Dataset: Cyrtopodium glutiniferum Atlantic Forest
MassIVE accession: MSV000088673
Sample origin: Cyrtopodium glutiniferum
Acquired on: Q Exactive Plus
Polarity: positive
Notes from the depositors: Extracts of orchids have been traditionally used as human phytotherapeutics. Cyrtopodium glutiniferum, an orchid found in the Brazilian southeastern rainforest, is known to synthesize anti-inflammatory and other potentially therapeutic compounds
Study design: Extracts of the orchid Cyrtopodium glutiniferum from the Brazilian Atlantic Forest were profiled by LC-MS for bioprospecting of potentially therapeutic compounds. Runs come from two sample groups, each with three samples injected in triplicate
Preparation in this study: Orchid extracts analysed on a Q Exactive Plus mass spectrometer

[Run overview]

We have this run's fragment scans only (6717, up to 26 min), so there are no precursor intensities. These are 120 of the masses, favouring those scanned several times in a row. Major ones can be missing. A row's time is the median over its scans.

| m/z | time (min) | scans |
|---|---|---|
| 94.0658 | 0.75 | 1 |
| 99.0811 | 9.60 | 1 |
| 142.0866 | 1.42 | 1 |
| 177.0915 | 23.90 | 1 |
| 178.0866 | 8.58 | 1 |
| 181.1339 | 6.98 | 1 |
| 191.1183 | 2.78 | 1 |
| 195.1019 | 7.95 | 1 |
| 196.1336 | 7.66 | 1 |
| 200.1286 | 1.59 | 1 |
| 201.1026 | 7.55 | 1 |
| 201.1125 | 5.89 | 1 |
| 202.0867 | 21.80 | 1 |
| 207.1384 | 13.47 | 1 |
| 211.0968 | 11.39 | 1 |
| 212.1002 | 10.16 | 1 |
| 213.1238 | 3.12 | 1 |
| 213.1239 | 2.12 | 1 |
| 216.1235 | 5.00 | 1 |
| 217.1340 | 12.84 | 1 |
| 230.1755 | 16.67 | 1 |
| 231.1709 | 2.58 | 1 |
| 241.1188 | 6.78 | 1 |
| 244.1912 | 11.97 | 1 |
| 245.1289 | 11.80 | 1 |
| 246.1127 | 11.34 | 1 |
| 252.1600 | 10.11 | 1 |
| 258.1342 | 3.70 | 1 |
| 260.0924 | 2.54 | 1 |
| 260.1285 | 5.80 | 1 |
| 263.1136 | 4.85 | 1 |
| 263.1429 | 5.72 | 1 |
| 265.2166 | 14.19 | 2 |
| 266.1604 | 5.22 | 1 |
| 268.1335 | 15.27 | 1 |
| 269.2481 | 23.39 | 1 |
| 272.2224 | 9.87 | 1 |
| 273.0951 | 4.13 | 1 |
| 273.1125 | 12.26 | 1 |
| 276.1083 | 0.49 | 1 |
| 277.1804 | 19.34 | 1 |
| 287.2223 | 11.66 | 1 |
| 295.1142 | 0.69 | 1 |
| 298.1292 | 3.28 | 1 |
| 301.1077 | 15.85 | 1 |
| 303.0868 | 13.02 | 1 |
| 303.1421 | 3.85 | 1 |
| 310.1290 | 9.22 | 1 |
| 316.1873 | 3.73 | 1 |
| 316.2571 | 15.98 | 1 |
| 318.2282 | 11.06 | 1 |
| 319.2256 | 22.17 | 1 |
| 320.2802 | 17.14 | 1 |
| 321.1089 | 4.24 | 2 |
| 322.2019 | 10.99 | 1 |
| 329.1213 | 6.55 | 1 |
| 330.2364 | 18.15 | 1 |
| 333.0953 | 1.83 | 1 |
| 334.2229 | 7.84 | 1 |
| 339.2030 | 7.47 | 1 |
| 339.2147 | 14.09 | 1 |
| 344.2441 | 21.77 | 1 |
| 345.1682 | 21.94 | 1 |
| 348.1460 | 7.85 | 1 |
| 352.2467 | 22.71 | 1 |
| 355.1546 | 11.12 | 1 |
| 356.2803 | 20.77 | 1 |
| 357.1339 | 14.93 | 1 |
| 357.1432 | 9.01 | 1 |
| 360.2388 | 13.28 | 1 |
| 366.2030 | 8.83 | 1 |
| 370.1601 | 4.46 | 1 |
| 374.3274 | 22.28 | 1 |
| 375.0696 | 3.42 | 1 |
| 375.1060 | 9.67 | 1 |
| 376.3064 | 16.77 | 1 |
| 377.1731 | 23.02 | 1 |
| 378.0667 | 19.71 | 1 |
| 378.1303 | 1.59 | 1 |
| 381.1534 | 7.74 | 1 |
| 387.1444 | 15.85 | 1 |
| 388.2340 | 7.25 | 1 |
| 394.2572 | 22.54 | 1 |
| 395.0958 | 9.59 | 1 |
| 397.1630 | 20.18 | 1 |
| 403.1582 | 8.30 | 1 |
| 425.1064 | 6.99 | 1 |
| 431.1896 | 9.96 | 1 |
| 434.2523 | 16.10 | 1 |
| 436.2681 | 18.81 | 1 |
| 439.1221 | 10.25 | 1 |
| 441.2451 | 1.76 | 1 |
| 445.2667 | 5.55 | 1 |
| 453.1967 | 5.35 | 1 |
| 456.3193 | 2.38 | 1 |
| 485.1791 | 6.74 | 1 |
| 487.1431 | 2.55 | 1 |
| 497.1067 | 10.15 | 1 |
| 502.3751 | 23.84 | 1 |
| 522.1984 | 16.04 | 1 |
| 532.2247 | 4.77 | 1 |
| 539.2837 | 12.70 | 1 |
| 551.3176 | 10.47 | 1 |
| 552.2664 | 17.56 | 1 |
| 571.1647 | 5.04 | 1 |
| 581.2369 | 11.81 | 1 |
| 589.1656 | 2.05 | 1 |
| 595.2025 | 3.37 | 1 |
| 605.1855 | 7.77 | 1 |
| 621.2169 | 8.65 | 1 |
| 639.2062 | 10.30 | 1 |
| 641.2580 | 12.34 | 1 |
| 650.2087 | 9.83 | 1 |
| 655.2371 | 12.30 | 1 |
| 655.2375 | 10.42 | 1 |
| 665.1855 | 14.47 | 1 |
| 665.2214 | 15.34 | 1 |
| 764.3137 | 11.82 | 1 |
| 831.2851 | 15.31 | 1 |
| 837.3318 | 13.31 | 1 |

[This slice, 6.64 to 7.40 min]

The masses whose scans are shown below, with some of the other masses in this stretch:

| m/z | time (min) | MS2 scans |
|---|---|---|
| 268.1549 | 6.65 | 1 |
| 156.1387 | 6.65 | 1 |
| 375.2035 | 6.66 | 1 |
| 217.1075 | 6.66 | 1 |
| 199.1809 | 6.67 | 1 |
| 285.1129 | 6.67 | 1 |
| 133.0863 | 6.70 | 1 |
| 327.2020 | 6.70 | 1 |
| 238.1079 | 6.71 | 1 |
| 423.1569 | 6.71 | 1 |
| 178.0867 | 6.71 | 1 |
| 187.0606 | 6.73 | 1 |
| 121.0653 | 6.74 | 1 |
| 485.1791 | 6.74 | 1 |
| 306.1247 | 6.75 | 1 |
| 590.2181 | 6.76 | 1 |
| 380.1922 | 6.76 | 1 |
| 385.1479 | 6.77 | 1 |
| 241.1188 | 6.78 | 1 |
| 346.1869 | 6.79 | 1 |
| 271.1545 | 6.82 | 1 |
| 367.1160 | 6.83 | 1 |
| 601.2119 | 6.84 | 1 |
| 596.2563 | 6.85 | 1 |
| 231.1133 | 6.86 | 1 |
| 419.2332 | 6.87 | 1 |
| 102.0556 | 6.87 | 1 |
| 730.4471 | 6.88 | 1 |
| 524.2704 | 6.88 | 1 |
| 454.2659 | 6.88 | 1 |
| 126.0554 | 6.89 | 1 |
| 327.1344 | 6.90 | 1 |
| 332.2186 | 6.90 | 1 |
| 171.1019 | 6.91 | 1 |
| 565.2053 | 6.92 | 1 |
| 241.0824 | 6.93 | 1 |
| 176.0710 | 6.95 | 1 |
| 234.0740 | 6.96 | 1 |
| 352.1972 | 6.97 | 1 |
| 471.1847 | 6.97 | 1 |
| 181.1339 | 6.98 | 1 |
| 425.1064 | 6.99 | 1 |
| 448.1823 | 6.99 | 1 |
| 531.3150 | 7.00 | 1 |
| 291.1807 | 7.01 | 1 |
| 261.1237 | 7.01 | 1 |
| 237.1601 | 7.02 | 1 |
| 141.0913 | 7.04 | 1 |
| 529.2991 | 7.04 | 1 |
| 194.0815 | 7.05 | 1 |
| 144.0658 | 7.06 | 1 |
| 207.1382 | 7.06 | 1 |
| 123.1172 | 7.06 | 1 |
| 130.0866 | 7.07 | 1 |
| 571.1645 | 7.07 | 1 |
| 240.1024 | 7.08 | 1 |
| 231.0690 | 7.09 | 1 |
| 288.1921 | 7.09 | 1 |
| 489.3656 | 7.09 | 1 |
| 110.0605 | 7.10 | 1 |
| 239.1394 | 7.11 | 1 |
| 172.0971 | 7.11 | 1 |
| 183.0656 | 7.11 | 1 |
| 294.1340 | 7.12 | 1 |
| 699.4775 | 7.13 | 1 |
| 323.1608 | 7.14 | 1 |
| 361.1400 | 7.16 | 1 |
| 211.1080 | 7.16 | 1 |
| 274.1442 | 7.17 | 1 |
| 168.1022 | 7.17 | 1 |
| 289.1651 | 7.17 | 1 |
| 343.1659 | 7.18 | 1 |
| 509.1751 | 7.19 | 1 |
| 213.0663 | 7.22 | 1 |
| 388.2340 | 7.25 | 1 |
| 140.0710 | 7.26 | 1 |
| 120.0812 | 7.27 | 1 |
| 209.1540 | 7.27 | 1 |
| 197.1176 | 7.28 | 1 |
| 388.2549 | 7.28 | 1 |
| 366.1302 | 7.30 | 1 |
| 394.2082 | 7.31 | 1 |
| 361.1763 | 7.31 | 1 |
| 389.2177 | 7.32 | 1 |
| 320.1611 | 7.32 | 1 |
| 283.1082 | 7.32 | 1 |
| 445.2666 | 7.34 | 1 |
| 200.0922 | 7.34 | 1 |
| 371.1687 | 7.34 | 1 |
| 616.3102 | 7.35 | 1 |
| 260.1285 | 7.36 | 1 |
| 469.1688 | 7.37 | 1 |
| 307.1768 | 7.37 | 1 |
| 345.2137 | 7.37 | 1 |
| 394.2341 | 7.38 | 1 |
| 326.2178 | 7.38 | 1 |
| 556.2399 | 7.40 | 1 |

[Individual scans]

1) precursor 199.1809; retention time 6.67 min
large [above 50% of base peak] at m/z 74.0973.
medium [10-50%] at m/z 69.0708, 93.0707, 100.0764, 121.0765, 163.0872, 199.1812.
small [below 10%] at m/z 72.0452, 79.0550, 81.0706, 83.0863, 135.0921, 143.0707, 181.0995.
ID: Ion formula C11H23N2O+; adduct and structure open. Possibly formed in the source. Estimated probability 0.99.
Peaks:
199.1812 = C11H23N2O+ precursor
100.0764 = C5H10NO+ (loss of C6H13N)
93.0707 = C7H9+
83.0863 = C6H11+
81.0706 = C6H9+
79.0550 = C6H7+
74.0973 = C4H12N+
72.0452 = C3H6NO+
69.0708 = C5H9+

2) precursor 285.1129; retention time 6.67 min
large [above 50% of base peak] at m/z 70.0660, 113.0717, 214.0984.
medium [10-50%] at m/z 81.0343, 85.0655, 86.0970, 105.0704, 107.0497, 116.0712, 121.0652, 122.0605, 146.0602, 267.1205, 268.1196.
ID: By mass alone: 122.0605 C7H8NO+, 121.0652 C8H9O+, 116.0712 C5H10NO2+, 113.0717 C5H9N2O+, 107.0497 C7H7O+, 105.0704 C8H9+, 86.0970 C5H12N+, 85.0655 C5H9O+, 81.0343 C5H5O+. Commonly read as 86.0970 (leucine or isoleucine immonium), though other structures fit. No confident formula. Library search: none.

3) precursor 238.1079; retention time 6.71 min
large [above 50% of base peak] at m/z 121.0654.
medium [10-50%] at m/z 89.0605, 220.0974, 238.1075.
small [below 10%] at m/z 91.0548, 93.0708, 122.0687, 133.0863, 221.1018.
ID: Likely 4-[2-(4-hydroxyphenyl)ethylamino]-4-oxobutanoic acid, O=C(O)CCC(=O)NCCc1ccc(O)cc1 (C12H15NO4, [M+H]+). Estimated probability 0.74.
Possible structures for C12H15NO4 [M+H]+ (probability):
4-[2-(4-hydroxyphenyl)ethylamino]-4-oxobutanoic acid, O=C(O)CCC(=O)NCCc1ccc(O)cc1, p=0.74
other, p=0.26
Peaks:
238.1075 = C12H16NO4+ precursor
220.0974 = C12H14NO3+ (loss of H2O)
133.0863 = C6H13O3+
121.0654 = C8H9O+ from *CCc1ccc(O)cc1
93.0708 = C7H9+
89.0605 = C4H9O2+

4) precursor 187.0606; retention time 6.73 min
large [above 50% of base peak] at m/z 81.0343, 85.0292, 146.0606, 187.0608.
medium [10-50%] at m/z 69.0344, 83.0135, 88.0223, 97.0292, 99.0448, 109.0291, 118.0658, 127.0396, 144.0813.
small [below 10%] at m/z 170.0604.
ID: Ion formula C8H11O5+; adduct and structure open. Estimated probability 1.00.
Possible structures (probability):
CC(=O)OC1C2OCC(O2)C(O)C1O as [M+H-H2O]+, p=0.15
CC(=O)OC1C(O)C2COC(O2)C1O as [M+H-H2O]+, p=0.12
CC(=O)OC1C2OCC(O2)C2OC21 as [M+H]+, p=0.03
other, p=0.70
Peaks:
187.0608 = C8H11O5+ precursor
127.0396 = C6H7O3+ (loss of C2H4O2)
109.0291 = C6H5O2+ (loss of C2H6O3)
99.0448 = C5H7O2+ (loss of C3H4O3)
97.0292 = C5H5O2+ (loss of C3H6O3)
85.0292 = C4H5O2+
83.0135 = C4H3O2+
81.0343 = C5H5O+
69.0344 = C4H5O+

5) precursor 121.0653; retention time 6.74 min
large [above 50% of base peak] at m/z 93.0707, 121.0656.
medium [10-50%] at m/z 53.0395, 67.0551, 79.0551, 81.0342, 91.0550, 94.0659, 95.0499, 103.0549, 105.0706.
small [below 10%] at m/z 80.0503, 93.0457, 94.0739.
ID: Ion formula C8H9O+; adduct and structure open. Estimated probability 1.00.
Peaks:
121.0656 = C8H9O+ precursor
103.0549 = C8H7+ (loss of H2O)
95.0499 = C6H7O+ (loss of C2H2)
93.0707 = C7H9+ (loss of CO)
91.0550 = C7H7+ (loss of CH2O)
81.0342 = C5H5O+ (loss of C3H4)
79.0551 = C6H7+ (loss of C2H2O)
67.0551 = C5H7+ (loss of C3H2O)
53.0395 = C4H5+ (loss of C4H4O)

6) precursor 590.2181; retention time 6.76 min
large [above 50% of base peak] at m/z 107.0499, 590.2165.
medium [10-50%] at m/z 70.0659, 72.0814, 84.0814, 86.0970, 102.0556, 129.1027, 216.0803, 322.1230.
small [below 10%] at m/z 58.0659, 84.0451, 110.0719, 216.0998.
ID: By mass alone: 129.1027 C6H13N2O+, 110.0719 C5H8N3+, 107.0499 C7H7O+, 102.0556 C4H8NO2+, 86.0970 C5H12N+, 84.0814 C5H10N+, 84.0451 C4H6NO+, 72.0814 C4H10N+, 70.0659 C4H8N+, 58.0659 C3H8N+. Commonly read as 86.0970 (leucine or isoleucine immonium), 70.0659 (proline immonium), though other structures fit. No confident formula. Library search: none.

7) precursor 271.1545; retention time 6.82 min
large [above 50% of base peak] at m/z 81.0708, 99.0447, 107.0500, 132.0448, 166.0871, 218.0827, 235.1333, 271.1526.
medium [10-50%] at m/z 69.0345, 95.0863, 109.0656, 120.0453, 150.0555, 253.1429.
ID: Mass differences fit 2 H2O to 235.1333. By mass alone: 132.0448 C8H6NO+, 109.0656 C7H9O+, 107.0500 C7H7O+, 99.0447 C5H7O2+, 95.0863 C7H11+, 81.0708 C6H9+. No confident formula. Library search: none.

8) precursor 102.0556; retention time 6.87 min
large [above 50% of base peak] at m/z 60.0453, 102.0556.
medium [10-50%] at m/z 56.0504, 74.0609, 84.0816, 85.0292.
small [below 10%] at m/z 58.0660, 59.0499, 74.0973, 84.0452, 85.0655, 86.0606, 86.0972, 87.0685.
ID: Ion formula C4H8NO2+; adduct and structure open. Estimated probability 0.99.
Peaks:
102.0556 = C4H8NO2+ precursor
85.0292 = C4H5O2+ (loss of NH3)
84.0452 = C4H6NO+ (loss of H2O)
74.0609 = C3H8NO+ (loss of CO)
60.0453 = C2H6NO+ (loss of C2H2O)
59.0499 = C3H7O+ (loss of HNCO)
58.0660 = C3H8N+ (loss of CO2)
56.0504 = C3H6N+ (loss of CH2O2)

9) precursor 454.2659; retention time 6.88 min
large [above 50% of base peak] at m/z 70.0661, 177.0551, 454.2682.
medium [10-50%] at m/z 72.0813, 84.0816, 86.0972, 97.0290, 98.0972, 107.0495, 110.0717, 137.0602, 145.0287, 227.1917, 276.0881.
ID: By mass alone: 110.0717 C5H8N3+, 107.0495 C7H7O+, 98.0972 C6H12N+, 97.0290 C5H5O2+, 86.0972 C5H12N+, 84.0816 C5H10N+, 72.0813 C4H10N+. Commonly read as 86.0972 (leucine or isoleucine immonium), 84.0816 (lysine or pipecolate immonium), though other structures fit. No confident formula. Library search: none.

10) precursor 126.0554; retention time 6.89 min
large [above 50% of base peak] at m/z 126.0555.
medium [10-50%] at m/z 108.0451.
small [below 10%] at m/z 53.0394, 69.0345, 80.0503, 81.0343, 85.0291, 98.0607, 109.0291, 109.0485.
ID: Ion formula C6H8NO2+; adduct and structure open. Estimated probability 1.00. Likely class: Phenols.
Peaks:
126.0555 = C6H8NO2+ precursor
109.0291 = C6H5O2+ (loss of NH3)
108.0451 = C6H6NO+ (loss of H2O)
81.0343 = C5H5O+ (loss of CH3NO)
80.0503 = C5H6N+ (loss of CH2O2)
69.0345 = C4H5O+ (loss of C2H3NO)

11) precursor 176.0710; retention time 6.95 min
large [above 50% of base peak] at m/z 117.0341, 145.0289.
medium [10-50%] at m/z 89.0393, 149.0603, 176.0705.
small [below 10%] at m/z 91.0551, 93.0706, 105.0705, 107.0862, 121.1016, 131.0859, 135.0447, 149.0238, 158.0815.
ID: Ion formula C10H10NO2+; adduct and structure open. Estimated probability 1.00.
Peaks:
176.0705 = C10H10NO2+ precursor
149.0603 = C9H9O2+ (loss of HCN)
145.0289 = C9H5O2+ (loss of CH5N)
135.0447 = C8H7O2+ (loss of C2H3N)
117.0341 = C8H5O+ (loss of C2H5NO)
105.0705 = C8H9+ (loss of C2HNO2)
93.0706 = C7H9+ (loss of C3HNO2)
91.0551 = C7H7+ (loss of C3H3NO2)
89.0393 = C7H5+ (loss of C3H5NO2)

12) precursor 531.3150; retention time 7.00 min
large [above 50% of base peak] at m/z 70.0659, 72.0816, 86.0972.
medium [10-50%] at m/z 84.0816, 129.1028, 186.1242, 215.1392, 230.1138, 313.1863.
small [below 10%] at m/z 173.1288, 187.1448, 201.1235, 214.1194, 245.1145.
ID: Tentative composition C23H43N6O8+. This spectrum alone may not be enough to confirm it. Estimated probability 0.66.
Peaks:
245.1145 = C10H17N2O5+
230.1138 = C7H14N6O3+•
214.1194 = C9H16N3O3+
187.1448 = C9H19N2O2+
186.1242 = C8H16N3O2+
173.1288 = C8H17N2O2+
129.1028 = C6H13N2O+
86.0972 = C5H12N+
84.0816 = C5H10N+
72.0816 = C4H10N+
70.0659 = C4H8N+

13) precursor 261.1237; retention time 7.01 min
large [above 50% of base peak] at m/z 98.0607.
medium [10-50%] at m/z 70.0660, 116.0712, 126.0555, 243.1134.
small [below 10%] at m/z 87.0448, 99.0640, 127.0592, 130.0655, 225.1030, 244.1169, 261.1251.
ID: Ion formula C14H17N2O3+; adduct and structure open. Estimated probability 1.00.
Peaks:
261.1251 = C14H17N2O3+ precursor
243.1134 = C14H15N2O2+ (loss of H2O)
130.0655 = C9H8N+
126.0555 = C6H8NO2+
116.0712 = C5H10NO2+
98.0607 = C5H8NO+
87.0448 = C4H7O2+
70.0660 = C4H8N+

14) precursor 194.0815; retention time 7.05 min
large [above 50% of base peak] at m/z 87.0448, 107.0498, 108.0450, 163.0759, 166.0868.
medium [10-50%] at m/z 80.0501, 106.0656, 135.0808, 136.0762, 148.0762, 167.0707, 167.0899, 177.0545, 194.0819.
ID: Ion formula C10H12NO3+; adduct and structure open. Estimated probability 0.98.
Peaks:
194.0819 = C10H12NO3+ precursor
167.0707 = C9H11O3+ (loss of HCN)
166.0868 = C9H12NO2+ (loss of CO)
148.0762 = C9H10NO+ (loss of CH2O2)
136.0762 = C8H10NO+ (loss of C2H2O2)
135.0808 = C9H11O+ (loss of CHNO2)
108.0450 = C6H6NO+ (loss of C4H6O2)
107.0498 = C7H7O+ (loss of C3H5NO2)
106.0656 = C7H8N+ (loss of C3H4O3)
87.0448 = C4H7O2+
80.0501 = C5H6N+

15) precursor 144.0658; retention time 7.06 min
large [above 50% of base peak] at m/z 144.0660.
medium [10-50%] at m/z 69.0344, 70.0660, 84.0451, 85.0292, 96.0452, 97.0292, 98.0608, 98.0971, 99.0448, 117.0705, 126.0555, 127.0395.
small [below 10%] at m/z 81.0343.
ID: Ion formula C6H10NO3+; adduct and structure open. Estimated probability 1.00.
Peaks:
144.0660 = C6H10NO3+ precursor
127.0395 = C6H7O3+ (loss of NH3)
126.0555 = C6H8NO2+ (loss of H2O)
99.0448 = C5H7O2+ (loss of CH3NO)
98.0608 = C5H8NO+ (loss of CH2O2)
97.0292 = C5H5O2+ (loss of CH5NO)
96.0452 = C5H6NO+ (loss of CH4O2)
85.0292 = C4H5O2+ (loss of C2H5NO)
84.0451 = C4H6NO+ (loss of C2H4O2)
81.0343 = C5H5O+ (loss of CH5NO2)
70.0660 = C4H8N+ (loss of C2H2O3)
69.0344 = C4H5O+ (loss of C2H5NO2)

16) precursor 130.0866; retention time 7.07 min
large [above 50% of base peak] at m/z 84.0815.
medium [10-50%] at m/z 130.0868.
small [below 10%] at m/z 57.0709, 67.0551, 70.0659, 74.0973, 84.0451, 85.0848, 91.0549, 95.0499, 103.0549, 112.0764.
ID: Ion formula C6H12NO2+; adduct and structure open. Estimated probability 1.00.
Peaks:
130.0868 = C6H12NO2+ precursor
112.0764 = C6H10NO+ (loss of H2O)
95.0499 = C6H7O+ (loss of H2O + NH3)
84.0815 = C5H10N+ (loss of CH2O2)
74.0973 = C4H12N+ (loss of C2O2)
57.0709 = C4H9+ (loss of C2H3NO2)

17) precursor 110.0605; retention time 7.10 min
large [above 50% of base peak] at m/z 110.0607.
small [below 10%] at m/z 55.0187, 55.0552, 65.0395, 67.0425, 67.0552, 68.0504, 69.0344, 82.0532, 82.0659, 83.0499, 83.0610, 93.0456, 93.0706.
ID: Ion formula C6H8NO+; adduct and structure open. Estimated probability 0.95.
Peaks:
110.0607 = C6H8NO+ precursor
83.0499 = C5H7O+ (loss of HCN)
82.0659 = C5H8N+ (loss of CO)
69.0344 = C4H5O+ (loss of C2H3N)
68.0504 = C4H6N+ (loss of C2H2O)
67.0552 = C5H7+ (loss of HNCO)
65.0395 = C5H5+ (loss of CH3NO)
55.0552 = C4H7+ (loss of C2HNO)
55.0187 = C3H3O+ (loss of C3H5N)

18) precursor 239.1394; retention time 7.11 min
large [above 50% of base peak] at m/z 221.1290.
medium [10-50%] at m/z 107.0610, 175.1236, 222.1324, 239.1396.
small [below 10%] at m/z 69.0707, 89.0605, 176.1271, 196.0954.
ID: C12H19N2O3+; most likely C12H18N2O3 as [M+H]+. No structure assigned. Estimated probability 0.94.
Peaks:
239.1396 = C12H19N2O3+ precursor
221.1290 = C12H17N2O2+ (loss of H2O)
175.1236 = C11H15N2+ (loss of CH2O2 + H2O)
107.0610 = C6H7N2+
69.0707 = C5H9+

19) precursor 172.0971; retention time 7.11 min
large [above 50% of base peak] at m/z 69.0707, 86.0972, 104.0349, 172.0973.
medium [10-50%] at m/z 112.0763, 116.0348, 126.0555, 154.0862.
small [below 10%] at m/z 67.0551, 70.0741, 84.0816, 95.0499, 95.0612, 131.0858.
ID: Ion formula C8H14NO3+; adduct and structure open. Estimated probability 1.00.
Peaks:
172.0973 = C8H14NO3+ precursor
154.0862 = C8H12NO2+ (loss of H2O)
126.0555 = C6H8NO2+ (loss of C2H6O)
116.0348 = C4H6NO3+ (loss of C4H8)
112.0763 = C6H10NO+ (loss of C2H4O2)
104.0349 = C3H6NO3+ (loss of C5H8)
95.0499 = C6H7O+ (loss of C2H7NO2)
86.0972 = C5H12N+ (loss of C3H2O3)
84.0816 = C5H10N+ (loss of C3H4O3)
69.0707 = C5H9+
67.0551 = C5H7+

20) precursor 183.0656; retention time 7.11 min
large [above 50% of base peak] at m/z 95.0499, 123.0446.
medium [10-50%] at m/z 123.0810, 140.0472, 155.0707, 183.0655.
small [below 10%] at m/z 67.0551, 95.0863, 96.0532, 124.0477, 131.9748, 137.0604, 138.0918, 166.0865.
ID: C9H11O4+; most likely C9H10O4 as [M+H]+. No structure assigned. Estimated probability 0.94.
Possible structures for C9H10O4 [M+H]+ (probability):
Syringaldehyde, COc1cc(C=O)cc(OC)c1O, p=0.14
5-hydroxy-2,4-dimethoxybenzaldehyde, COc1cc(OC)c(C=O)cc1O, p=0.03
4-hydroxy-2,5-dimethoxybenzaldehyde, COc1cc(C=O)c(OC)cc1O, p=0.03
other, p=0.80
Peaks:
183.0655 = C9H11O4+ precursor
155.0707 = C8H11O3+ (loss of CO)
140.0472 = C7H8O3+•
137.0604 = C8H9O2+ (loss of CH2O2)
123.0446 = C7H7O2+ (loss of C2H4O2)
95.0863 = C7H11+ (loss of C2O4)
95.0499 = C6H7O+ (loss of C3H4O3)
67.0551 = C5H7+

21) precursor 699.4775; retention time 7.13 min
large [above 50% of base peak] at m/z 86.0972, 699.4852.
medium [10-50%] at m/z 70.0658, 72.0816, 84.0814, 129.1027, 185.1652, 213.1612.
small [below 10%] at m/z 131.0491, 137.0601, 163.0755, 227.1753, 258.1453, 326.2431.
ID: By mass alone: 129.1027 C6H13N2O+, 86.0972 C5H12N+, 84.0814 C5H10N+, 72.0816 C4H10N+, 70.0658 C4H8N+. Commonly read as 86.0972 (leucine or isoleucine immonium), 84.0814 (lysine or pipecolate immonium), 70.0658 (proline immonium), though other structures fit. No confident formula. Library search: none.

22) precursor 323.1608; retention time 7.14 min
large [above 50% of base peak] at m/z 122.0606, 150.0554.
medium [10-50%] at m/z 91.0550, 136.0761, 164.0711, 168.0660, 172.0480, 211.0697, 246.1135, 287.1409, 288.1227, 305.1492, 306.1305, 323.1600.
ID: Tentative composition C16H23N2O5+. Estimated probability 0.79.
Peaks:
323.1600 = C16H23N2O5+ precursor
287.1409 = C16H19N2O3+ (loss of 2 H2O)
246.1135 = C14H16NO3+ (loss of C2H7NO2)
172.0480 = C6H8N2O4+•
168.0660 = C8H10NO3+
164.0711 = C9H10NO2+
150.0554 = C8H8NO2+
136.0761 = C8H10NO+
122.0606 = C7H8NO+
91.0550 = C7H7+

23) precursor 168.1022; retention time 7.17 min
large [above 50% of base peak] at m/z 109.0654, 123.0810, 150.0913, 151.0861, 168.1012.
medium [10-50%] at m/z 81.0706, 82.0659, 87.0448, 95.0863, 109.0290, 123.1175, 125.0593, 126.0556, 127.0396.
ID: Mass differences fit H2O to 150.0913, C3H6 to 126.0556, CH3NO to 123.0810, C3H9N to 109.0290. By mass alone: 126.0556 C6H8NO2+, 123.0810 C8H11O+, 109.0654 C7H9O+, 109.0290 C6H5O2+, 95.0863 C7H11+, 87.0448 C4H7O2+, 82.0659 C5H8N+, 81.0706 C6H9+. No confident formula. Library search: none.

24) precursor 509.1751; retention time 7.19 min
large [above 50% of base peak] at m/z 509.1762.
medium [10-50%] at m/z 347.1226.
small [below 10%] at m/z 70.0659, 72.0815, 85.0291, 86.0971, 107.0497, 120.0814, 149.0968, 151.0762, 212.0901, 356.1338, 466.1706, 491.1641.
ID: Tentative composition C21H30N2NaO11+. Another ion of the same compound would help confirm this. Estimated probability 0.72.
Peaks:
509.1762 = C21H30N2NaO11+ precursor
466.1706 = C20H29NNaO10+ (loss of HNCO)
356.1338 = C14H23NNaO8+
347.1226 = C15H20N2NaO6+
212.0901 = C8H15NNaO4+
151.0762 = C9H11O2+
149.0968 = C10H13O+
120.0814 = C8H10N+
107.0497 = C7H7O+
86.0971 = C5H12N+
85.0291 = C4H5O2+
72.0815 = C4H10N+
70.0659 = C4H8N+

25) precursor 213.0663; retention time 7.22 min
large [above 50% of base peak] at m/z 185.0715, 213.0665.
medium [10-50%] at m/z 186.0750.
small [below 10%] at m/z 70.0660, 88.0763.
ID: C12H9N2O2+; most likely C12H8N2O2 as [M+H]+. No structure assigned. Estimated probability 0.95.
Possible structures for C12H8N2O2 [M+H]+ (probability):
9H-pyrido[3,4-b]indole-3-carboxylic acid, O=C(O)c1cc2c(cn1)[nH]c1ccccc12, p=0.24
1,6-Phenazinediol, O=c1cccc2[nH]c3c(O)cccc3nc1-2, p=0.05
other, p=0.71
Peaks:
213.0665 = C12H9N2O2+ precursor
185.0715 = C11H9N2O+ (loss of CO)

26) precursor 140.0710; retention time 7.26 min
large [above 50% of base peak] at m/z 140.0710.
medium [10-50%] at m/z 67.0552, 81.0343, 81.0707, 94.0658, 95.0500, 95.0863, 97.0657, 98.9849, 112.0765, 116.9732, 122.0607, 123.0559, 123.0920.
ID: Ion formula C7H10NO2+; adduct and structure open. Estimated probability 0.99.
Peaks:
140.0710 = C7H10NO2+ precursor
122.0607 = C7H8NO+ (loss of H2O)
112.0765 = C6H10NO+ (loss of CO)
97.0657 = C6H9O+ (loss of HNCO)
95.0500 = C6H7O+ (loss of CH3NO)
94.0658 = C6H8N+ (loss of CH2O2)
81.0707 = C6H9+ (loss of CHNO2)
81.0343 = C5H5O+ (loss of C2H5NO)
67.0552 = C5H7+ (loss of C2H3NO2)

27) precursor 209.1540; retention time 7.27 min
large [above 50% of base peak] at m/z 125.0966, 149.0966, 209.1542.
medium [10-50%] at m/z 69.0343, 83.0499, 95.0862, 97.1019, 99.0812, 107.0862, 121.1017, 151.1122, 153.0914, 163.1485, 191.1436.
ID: Ion formula C13H21O2+; adduct and structure open. Estimated probability 1.00.
Peaks:
209.1542 = C13H21O2+ precursor
191.1436 = C13H19O+ (loss of H2O)
163.1485 = C12H19+ (loss of CH2O2)
153.0914 = C9H13O2+ (loss of C4H8)
151.1122 = C10H15O+ (loss of C3H6O)
149.0966 = C10H13O+ (loss of C3H8O)
125.0966 = C8H13O+ (loss of C5H8O)
121.1017 = C9H13+ (loss of C4H8O2)
107.0862 = C8H11+
99.0812 = C6H11O+
97.1019 = C7H13+
95.0862 = C7H11+
83.0499 = C5H7O+
69.0343 = C4H5O+

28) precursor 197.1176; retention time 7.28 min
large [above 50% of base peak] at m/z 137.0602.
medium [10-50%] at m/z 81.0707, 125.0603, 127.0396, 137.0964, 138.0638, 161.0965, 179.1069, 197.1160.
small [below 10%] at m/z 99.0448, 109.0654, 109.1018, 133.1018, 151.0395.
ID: Ion formula C11H17O3+; adduct and structure open. Estimated probability 1.00.
Peaks:
197.1160 = C11H17O3+ precursor
179.1069 = C11H15O2+ (loss of H2O)
161.0965 = C11H13O+ (loss of 2 H2O)
137.0964 = C9H13O+ (loss of C2H4O2)
137.0602 = C8H9O2+ (loss of C3H8O)
133.1018 = C10H13+ (loss of CH2O2 + H2O)
127.0396 = C6H7O3+ (loss of C5H10)
125.0603 = C7H9O2+ (loss of C4H8O)
109.1018 = C8H13+ (loss of C3H4O3)
109.0654 = C7H9O+ (loss of C4H8O2)
99.0448 = C5H7O2+ (loss of C6H10O)
81.0707 = C6H9+

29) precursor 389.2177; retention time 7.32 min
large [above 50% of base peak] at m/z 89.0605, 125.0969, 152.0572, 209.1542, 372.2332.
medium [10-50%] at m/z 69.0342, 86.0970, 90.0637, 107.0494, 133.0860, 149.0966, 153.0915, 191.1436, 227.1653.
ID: Mass differences fit C6H10O5 to 227.1653, C6H12O6 to 209.1542. By mass alone: 149.0966 C10H13O+, 125.0969 C8H13O+, 107.0494 C7H7O+, 89.0605 C4H9O2+, 86.0970 C5H12N+, 69.0342 C4H5O+. Commonly read as 89.0605 (polyethylene glycol unit), 86.0970 (leucine or isoleucine immonium), though other structures fit. No confident formula. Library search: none.

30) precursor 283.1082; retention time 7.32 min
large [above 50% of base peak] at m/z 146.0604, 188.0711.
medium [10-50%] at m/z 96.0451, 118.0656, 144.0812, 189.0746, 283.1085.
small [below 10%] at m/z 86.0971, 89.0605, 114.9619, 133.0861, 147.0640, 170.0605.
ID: Ion formula C16H15N2O3+; adduct and structure open. Estimated probability 0.94.
Possible structures for C16H15N2O3 [M]+ (probability):
O=C(O)C(Cc1c[nH]c2ccccc12)[n+]1cccc(O)c1 (in silico), p=0.23
other, p=0.77
Peaks:
283.1085 = C16H15N2O3+ precursor
188.0711 = C11H10NO2+ (loss of C5H5NO)
170.0605 = C11H8NO+
146.0604 = C9H8NO+
144.0812 = C10H10N+
118.0656 = C8H8N+
96.0451 = C5H6NO+

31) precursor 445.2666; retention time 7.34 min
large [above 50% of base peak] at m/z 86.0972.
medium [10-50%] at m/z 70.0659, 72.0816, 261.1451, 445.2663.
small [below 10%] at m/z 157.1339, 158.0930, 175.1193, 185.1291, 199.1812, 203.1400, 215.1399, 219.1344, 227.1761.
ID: C20H37N4O7+; most likely C20H36N4O7 as [M+H]+. No structure assigned. Estimated probability 0.98.
Peaks:
445.2663 = C20H37N4O7+ precursor
261.1451 = C11H21N2O5+
227.1761 = C12H23N2O2+
219.1344 = C9H19N2O4+
215.1399 = C10H19N2O3+
203.1400 = C9H19N2O3+
199.1812 = C11H23N2O+
185.1291 = C9H17N2O2+
175.1193 = C6H15N4O2+
158.0930 = C6H12N3O2+
157.1339 = C8H17N2O+
86.0972 = C5H12N+
72.0816 = C4H10N+
70.0659 = C4H8N+

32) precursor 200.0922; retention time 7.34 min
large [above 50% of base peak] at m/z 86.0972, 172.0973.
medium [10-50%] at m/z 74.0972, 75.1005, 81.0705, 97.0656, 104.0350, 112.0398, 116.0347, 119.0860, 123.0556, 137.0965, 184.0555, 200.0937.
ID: Ion formula C9H14NO4+; adduct and structure open. Estimated probability 0.99.
Peaks:
200.0937 = C9H14NO4+ precursor
172.0973 = C8H14NO3+ (loss of CO)
116.0347 = C4H6NO3+ (loss of C5H8O)
112.0398 = C5H6NO2+ (loss of C4H8O2)
104.0350 = C3H6NO3+ (loss of C6H8O)
97.0656 = C6H9O+
86.0972 = C5H12N+
81.0705 = C6H9+

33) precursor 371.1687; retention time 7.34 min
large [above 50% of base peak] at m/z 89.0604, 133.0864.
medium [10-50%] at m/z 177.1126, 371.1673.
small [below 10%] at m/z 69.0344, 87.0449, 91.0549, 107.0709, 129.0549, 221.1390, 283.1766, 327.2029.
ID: C16H28NaO8+; most likely C16H28O8 as [M+Na]+. No structure assigned. Another ion of the same compound would help confirm this. Estimated probability 0.92.
Peaks:
371.1673 = C16H28NaO8+ precursor
177.1126 = C8H17O4+
133.0864 = C6H13O3+
107.0709 = C4H11O3+
91.0549 = C7H7+
89.0604 = C4H9O2+
87.0449 = C4H7O2+
69.0344 = C4H5O+

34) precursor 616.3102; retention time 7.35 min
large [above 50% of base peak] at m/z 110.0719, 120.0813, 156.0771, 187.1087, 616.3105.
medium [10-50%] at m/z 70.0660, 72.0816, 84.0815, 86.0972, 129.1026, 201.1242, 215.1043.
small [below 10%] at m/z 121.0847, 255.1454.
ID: C29H42N7O8+; most likely C29H41N7O8 as [M+H]+. No structure assigned. Estimated probability 0.99.
Peaks:
616.3105 = C29H42N7O8+ precursor
255.1454 = C10H23O7+
201.1242 = C9H17N2O3+
187.1087 = C8H15N2O3+
156.0771 = C6H10N3O2+
129.1026 = C6H13N2O+
120.0813 = C8H10N+
110.0719 = C5H8N3+
86.0972 = C5H12N+
84.0815 = C5H10N+
72.0816 = C4H10N+
70.0660 = C4H8N+

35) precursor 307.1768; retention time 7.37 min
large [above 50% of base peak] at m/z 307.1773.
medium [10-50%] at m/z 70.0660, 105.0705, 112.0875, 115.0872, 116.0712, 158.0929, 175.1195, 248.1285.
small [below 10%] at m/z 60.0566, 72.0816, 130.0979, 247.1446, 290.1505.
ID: C15H23N4O3+; most likely C15H22N4O3 as [M+H]+. No structure assigned. Estimated probability 0.98.
Peaks:
307.1773 = C15H23N4O3+ precursor
248.1285 = C12H16N4O2+•
247.1446 = C14H19N2O2+ (loss of CH4N2O)
175.1195 = C6H15N4O2+
158.0929 = C6H12N3O2+
130.0979 = C5H12N3O+
116.0712 = C5H10NO2+
115.0872 = C5H11N2O+
112.0875 = C5H10N3+
105.0705 = C8H9+
72.0816 = C4H10N+
70.0660 = C4H8N+

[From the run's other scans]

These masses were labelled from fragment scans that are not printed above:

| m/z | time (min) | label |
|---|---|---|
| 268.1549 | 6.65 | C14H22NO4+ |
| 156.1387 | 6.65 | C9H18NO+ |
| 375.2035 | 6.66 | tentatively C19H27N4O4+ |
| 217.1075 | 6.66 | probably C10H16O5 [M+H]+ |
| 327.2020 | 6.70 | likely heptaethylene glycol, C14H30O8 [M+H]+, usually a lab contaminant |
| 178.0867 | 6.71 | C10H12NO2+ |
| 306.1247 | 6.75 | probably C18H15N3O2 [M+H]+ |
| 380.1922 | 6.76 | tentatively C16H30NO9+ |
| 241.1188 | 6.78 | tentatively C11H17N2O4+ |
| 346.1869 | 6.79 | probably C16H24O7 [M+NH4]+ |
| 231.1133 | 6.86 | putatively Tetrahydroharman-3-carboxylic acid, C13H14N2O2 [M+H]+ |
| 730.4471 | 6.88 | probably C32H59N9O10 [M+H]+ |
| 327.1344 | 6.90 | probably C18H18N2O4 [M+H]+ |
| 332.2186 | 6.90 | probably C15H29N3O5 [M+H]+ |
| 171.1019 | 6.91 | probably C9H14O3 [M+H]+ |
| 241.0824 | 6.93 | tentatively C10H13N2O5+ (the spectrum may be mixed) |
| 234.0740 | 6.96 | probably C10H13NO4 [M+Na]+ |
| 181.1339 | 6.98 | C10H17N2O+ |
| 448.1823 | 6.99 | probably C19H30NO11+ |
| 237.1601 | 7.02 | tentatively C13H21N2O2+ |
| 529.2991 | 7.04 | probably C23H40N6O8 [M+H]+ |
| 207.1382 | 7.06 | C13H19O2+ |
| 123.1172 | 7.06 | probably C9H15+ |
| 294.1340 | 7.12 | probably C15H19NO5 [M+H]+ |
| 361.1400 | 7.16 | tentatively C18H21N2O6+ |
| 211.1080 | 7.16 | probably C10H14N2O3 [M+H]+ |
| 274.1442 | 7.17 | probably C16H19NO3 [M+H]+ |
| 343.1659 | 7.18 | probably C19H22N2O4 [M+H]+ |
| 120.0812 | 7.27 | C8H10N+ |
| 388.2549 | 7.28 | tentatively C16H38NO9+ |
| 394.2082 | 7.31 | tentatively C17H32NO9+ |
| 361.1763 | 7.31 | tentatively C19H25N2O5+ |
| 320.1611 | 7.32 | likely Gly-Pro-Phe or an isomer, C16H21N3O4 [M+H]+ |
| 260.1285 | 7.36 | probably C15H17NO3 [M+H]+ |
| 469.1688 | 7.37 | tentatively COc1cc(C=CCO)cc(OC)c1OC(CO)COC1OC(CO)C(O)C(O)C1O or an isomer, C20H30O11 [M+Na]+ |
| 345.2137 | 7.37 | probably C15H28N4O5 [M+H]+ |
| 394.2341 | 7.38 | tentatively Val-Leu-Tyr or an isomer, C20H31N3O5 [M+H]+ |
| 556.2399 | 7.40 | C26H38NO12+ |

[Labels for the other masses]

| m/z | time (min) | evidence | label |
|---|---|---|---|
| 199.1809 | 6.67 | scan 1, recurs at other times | C11H23N2O+ (perhaps background, or a peak's tail) |
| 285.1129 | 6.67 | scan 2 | unassigned |
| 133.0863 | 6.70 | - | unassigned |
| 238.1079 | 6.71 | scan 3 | likely 4-[2-(4-hydroxyphenyl)ethylamino]-4-oxobutanoic acid, C12H15NO4 [M+H]+ |
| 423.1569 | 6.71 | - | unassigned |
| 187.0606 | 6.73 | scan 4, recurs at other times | C8H11O5+ (perhaps background, or a peak's tail) |
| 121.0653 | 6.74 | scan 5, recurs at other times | C8H9O+ (perhaps background, or a peak's tail) |
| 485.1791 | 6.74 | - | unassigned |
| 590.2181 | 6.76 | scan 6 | unassigned |
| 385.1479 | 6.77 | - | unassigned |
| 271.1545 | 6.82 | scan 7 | unassigned |
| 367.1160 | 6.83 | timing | probably [M+K]+ of the molecule that gives 346.1869 (C16H24O7) |
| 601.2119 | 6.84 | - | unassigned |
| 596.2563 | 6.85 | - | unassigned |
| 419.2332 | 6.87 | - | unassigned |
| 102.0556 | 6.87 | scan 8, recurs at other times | C4H8NO2+ (perhaps background, or a peak's tail) |
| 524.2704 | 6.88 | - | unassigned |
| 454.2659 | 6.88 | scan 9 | unassigned |
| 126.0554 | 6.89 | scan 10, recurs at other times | C6H8NO2+ (perhaps background, or a peak's tail) |
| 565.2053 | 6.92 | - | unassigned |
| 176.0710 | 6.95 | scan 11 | C10H10NO2+ |
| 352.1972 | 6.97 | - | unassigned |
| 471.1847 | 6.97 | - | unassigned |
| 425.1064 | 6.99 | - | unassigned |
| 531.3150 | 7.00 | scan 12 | tentatively C23H43N6O8+ |
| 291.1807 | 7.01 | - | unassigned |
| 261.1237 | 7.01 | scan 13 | C14H17N2O3+ |
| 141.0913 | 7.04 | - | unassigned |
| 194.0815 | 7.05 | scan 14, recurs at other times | C10H12NO3+ (perhaps background, or a peak's tail) |
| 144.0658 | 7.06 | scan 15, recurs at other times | C6H10NO3+ (perhaps background, or a peak's tail) |
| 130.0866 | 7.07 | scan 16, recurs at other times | C6H12NO2+ (perhaps background, or a peak's tail) |
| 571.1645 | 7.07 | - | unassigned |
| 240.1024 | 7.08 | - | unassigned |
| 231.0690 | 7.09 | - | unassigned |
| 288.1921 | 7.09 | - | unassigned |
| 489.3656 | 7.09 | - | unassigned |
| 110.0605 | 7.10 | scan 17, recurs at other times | C6H8NO+ (perhaps background, or a peak's tail) |
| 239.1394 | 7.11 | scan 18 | probably C12H18N2O3 [M+H]+ |
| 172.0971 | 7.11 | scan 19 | C8H14NO3+ |
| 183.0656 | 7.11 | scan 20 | probably C9H10O4 [M+H]+ |
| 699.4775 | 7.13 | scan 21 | unassigned |
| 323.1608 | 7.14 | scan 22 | tentatively C16H23N2O5+ |
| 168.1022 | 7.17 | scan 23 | unassigned |
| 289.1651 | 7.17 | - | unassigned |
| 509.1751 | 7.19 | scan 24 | tentatively C21H30N2NaO11+ |
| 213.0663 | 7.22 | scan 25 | probably C12H8N2O2 [M+H]+ |
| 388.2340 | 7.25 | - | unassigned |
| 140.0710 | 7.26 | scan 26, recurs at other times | C7H10NO2+ (perhaps background, or a peak's tail) |
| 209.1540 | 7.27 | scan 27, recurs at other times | C13H21O2+ (perhaps background, or a peak's tail) |
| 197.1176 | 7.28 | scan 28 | C11H17O3+ |
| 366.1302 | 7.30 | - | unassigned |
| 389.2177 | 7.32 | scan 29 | unassigned |
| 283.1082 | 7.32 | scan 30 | C16H15N2O3+ |
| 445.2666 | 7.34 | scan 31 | probably C20H36N4O7 [M+H]+ |
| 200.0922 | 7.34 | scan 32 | C9H14NO4+ |
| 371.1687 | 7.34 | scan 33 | probably C16H28O8 [M+Na]+ |
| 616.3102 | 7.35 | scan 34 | probably C29H41N7O8 [M+H]+ |
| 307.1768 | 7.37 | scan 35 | probably C15H22N4O3 [M+H]+ |
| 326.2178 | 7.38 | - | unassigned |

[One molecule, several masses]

- At 6.79 min, 2 masses probably come from one molecule, C16H24O7: 346.1869 [M+NH4]+ and 367.1160 [M+K]+.